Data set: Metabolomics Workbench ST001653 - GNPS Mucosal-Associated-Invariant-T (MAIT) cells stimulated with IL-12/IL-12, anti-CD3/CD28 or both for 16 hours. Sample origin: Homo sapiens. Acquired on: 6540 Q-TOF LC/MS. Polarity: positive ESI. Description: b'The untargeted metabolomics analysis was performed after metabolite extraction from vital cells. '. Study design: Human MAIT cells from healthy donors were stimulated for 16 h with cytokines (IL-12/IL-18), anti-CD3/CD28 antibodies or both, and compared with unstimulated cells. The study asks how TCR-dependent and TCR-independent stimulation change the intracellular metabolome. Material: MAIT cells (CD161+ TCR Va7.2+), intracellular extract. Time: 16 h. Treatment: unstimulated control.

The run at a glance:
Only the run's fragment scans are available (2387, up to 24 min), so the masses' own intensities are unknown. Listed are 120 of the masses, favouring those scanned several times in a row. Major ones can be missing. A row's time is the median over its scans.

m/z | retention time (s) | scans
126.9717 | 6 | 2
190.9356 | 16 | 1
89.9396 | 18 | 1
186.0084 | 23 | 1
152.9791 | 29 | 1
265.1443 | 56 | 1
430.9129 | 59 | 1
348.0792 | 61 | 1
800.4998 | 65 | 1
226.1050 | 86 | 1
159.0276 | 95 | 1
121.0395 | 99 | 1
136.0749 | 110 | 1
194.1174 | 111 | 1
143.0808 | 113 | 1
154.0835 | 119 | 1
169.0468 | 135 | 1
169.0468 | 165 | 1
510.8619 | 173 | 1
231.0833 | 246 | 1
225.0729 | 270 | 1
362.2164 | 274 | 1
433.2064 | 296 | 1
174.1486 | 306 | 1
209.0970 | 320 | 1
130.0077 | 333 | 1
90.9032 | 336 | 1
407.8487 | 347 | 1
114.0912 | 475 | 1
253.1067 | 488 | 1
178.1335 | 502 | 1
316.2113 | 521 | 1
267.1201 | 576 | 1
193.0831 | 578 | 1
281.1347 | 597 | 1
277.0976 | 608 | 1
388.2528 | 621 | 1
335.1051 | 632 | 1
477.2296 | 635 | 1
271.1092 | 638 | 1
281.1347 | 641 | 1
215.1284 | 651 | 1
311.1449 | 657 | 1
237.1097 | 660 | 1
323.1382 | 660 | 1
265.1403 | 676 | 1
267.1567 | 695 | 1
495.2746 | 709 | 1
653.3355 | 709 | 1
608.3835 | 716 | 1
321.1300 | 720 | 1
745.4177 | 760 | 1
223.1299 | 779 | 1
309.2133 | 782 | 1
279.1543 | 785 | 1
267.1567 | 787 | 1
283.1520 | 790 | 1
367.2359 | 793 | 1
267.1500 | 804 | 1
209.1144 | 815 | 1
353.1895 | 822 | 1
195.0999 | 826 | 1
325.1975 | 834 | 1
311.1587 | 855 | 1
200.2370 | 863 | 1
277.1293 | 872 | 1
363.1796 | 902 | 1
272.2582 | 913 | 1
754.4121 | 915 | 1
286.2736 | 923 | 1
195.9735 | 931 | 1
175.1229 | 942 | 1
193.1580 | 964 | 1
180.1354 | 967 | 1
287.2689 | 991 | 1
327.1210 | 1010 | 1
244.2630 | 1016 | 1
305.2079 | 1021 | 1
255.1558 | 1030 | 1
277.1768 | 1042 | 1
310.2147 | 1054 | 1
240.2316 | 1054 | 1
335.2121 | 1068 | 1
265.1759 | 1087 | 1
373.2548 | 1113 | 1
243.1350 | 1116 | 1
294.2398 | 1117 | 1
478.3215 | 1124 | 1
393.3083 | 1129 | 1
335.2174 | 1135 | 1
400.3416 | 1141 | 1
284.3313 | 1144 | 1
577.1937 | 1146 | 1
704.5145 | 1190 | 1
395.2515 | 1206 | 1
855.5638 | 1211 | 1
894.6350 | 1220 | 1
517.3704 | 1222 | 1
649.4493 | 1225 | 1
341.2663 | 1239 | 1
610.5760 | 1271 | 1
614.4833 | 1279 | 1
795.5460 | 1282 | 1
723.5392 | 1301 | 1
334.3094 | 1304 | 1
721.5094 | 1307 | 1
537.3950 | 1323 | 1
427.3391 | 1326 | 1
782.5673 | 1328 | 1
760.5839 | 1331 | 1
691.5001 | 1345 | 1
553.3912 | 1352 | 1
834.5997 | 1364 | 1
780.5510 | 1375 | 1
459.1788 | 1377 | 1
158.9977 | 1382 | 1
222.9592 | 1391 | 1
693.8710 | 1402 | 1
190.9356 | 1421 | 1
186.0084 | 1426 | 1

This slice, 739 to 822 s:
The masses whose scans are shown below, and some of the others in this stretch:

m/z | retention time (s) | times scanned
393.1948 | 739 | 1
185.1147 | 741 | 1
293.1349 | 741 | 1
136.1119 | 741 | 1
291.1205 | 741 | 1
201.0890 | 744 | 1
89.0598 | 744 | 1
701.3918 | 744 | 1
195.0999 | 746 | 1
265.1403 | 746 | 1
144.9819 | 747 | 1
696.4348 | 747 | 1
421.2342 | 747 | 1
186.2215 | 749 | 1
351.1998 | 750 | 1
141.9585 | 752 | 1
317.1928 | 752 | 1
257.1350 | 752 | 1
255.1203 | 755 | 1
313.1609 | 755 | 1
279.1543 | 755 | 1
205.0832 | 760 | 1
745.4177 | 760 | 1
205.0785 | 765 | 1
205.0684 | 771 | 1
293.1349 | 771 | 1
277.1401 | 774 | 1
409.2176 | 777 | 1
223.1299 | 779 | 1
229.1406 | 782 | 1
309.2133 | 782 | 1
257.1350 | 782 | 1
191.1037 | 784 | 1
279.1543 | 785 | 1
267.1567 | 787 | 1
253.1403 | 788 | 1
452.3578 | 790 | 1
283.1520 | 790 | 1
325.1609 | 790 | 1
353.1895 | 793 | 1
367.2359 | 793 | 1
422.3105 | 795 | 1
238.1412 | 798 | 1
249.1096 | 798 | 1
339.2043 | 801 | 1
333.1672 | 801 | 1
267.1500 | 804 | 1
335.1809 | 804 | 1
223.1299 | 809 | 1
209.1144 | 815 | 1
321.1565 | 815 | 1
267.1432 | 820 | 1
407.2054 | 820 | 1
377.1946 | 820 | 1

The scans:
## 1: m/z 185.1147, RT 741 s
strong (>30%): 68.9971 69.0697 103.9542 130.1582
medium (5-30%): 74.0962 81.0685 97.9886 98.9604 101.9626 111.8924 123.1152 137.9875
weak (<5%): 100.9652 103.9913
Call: Ion formula C8H18NaO3+; adduct and structure open. This ion alone may not settle the call. Much of the strong signal is not assigned to this ion.

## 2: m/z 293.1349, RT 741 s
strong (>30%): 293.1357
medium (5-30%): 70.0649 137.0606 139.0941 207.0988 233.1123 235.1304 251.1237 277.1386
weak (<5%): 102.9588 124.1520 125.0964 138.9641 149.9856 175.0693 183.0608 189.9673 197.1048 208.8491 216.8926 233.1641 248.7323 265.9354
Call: Losses from the precursor: C2H2O to 251.1237. No confident formula. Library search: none.

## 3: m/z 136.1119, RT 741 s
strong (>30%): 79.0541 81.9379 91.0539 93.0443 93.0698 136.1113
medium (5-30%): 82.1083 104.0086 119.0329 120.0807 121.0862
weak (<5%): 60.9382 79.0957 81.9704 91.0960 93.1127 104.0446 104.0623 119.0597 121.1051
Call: Ion formula C9H14N+; adduct and structure open.

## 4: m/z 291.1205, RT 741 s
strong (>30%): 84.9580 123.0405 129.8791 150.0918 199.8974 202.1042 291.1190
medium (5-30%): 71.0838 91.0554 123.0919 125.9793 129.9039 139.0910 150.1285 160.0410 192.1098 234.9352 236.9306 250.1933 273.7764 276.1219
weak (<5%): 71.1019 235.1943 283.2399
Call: No confident formula. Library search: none.

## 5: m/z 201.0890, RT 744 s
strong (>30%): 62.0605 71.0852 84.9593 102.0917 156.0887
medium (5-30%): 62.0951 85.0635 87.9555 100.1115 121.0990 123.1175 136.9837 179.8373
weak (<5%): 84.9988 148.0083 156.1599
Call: No confident formula. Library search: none.

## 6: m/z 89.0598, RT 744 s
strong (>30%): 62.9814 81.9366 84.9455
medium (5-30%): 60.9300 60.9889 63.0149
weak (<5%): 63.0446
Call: Ion formula probably C4H9O2+. This ion alone may not settle the call. Much of the strong signal is not assigned to this ion.

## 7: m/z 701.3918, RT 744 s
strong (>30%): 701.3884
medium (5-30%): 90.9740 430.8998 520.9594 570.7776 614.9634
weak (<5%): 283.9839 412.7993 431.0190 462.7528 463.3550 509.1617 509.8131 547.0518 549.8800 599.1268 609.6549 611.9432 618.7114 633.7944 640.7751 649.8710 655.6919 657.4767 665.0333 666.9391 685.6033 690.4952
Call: Ion formula probably C30H62NaO16+. This ion alone may not settle the call.

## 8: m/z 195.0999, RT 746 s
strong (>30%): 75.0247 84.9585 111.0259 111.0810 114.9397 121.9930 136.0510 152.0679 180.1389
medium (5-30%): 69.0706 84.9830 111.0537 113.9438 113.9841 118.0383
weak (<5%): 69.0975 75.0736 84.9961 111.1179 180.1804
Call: No confident formula. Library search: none.

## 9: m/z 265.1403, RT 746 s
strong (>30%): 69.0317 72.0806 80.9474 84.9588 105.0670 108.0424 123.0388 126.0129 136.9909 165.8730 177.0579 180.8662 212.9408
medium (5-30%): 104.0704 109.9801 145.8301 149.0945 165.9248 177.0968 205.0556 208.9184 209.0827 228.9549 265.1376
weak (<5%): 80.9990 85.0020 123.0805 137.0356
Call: No confident formula. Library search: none.

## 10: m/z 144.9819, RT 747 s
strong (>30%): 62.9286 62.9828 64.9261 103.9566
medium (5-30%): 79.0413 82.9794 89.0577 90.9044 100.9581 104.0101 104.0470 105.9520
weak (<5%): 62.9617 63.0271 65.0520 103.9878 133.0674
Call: Reads as inorganic or metal-containing ion. Confidence 0.80.

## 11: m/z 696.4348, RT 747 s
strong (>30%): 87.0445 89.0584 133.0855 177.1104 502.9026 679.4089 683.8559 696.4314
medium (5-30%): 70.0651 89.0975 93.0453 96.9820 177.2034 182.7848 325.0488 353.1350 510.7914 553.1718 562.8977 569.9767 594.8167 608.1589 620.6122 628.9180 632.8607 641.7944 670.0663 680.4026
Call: Ion formula probably C30H66NO16+.

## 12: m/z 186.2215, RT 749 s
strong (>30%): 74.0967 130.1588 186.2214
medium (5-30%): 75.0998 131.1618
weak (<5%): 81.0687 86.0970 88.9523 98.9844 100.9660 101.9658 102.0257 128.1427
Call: Ion formula C12H28N+; adduct and structure open. Confidence 0.99. Class: Organonitrogen compounds.
Peaks:
74.0967 = C4H12N+ loss of C8H16
130.1588 = C8H20N+ loss of C4H8
186.2214 = C12H28N+ precursor

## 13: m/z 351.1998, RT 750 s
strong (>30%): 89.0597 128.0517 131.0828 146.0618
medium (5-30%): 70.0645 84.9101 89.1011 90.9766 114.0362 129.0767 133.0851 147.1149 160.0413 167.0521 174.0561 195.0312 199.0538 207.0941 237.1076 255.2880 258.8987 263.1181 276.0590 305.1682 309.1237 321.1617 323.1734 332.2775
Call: No confident formula. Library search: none.

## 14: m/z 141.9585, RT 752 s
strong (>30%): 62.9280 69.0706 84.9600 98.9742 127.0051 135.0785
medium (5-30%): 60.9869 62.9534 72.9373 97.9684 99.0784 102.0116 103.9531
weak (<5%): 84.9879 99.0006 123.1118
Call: Reads as inorganic or metal-containing ion. This scan alone may not settle the call. Confidence 0.78.

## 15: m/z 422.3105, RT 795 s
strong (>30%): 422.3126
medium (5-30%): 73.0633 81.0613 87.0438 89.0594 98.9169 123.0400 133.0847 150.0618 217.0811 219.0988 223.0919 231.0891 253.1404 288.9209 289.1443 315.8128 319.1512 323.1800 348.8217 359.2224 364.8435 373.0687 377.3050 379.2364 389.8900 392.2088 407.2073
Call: No confident formula. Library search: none.

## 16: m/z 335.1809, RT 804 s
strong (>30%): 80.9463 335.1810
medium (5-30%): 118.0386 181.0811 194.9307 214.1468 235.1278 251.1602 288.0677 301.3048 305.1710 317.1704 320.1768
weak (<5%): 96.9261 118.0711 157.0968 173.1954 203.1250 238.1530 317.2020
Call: Losses from the precursor: H2O to 317.1704, CH2O to 305.1710. No confident formula. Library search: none.

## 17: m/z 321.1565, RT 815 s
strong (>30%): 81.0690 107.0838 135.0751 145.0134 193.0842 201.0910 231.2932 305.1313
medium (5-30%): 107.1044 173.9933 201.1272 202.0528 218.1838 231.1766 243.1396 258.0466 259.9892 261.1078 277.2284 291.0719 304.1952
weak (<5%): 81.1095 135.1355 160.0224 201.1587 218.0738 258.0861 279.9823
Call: No confident formula. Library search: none.

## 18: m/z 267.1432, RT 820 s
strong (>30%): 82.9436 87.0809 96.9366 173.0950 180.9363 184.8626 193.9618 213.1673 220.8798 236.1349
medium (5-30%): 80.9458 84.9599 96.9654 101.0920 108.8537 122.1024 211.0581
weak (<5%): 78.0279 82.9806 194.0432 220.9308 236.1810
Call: Losses from the precursor: C6H12O6 to 87.0809. No confident formula. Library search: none.

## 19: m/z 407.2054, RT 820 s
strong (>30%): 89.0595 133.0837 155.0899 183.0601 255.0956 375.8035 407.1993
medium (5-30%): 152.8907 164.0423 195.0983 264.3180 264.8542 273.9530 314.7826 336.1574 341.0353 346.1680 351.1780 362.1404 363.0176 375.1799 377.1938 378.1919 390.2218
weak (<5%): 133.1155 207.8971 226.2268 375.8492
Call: Losses from the precursor: CH2O to 377.1938, CH4O to 375.1799. No confident formula. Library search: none.

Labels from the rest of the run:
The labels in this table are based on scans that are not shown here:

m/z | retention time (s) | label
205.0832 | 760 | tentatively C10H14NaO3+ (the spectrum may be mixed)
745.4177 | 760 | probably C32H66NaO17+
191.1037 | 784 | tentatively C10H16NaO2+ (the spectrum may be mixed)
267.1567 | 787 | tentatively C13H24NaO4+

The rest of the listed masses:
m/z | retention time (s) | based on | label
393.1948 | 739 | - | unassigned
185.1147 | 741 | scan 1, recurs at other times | probably C8H18NaO3+ (the spectrum may be mixed) (perhaps background, or a peak's tail)
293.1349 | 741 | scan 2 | unassigned
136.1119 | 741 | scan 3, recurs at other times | probably C9H14N+ (perhaps background, or a peak's tail)
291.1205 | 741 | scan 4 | unassigned
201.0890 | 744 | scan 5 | unassigned
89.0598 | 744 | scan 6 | tentatively C4H9O2+ (the spectrum may be mixed)
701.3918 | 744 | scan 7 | tentatively C30H62NaO16+
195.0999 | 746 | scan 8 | unassigned
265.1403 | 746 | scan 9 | unassigned
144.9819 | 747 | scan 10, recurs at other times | probably an inorganic or metal-containing ion (perhaps background, or a peak's tail)
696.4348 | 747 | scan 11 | tentatively C30H66NO16+, in a PEG-type series, so probably a contaminant
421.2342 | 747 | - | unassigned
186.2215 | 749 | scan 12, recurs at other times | C12H28N+ (perhaps background, or a peak's tail)
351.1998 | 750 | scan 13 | unassigned
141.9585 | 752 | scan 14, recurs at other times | probably an inorganic or metal-containing ion (perhaps background, or a peak's tail)
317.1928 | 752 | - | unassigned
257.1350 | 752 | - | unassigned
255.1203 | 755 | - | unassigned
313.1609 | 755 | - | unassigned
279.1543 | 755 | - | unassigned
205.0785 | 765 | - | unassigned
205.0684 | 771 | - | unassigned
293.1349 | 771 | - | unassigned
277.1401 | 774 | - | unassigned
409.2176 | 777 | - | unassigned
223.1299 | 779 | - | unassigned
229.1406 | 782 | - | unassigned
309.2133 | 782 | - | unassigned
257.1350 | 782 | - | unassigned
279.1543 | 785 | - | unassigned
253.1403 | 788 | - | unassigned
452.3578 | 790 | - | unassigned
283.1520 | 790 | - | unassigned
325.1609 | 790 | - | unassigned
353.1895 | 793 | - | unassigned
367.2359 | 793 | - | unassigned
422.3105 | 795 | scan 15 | unassigned
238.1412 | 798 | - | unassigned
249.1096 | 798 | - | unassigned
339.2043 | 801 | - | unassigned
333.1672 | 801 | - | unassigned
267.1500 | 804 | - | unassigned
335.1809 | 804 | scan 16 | unassigned
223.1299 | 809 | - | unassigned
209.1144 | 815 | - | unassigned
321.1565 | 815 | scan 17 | unassigned
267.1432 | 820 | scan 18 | unassigned
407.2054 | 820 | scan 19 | unassigned
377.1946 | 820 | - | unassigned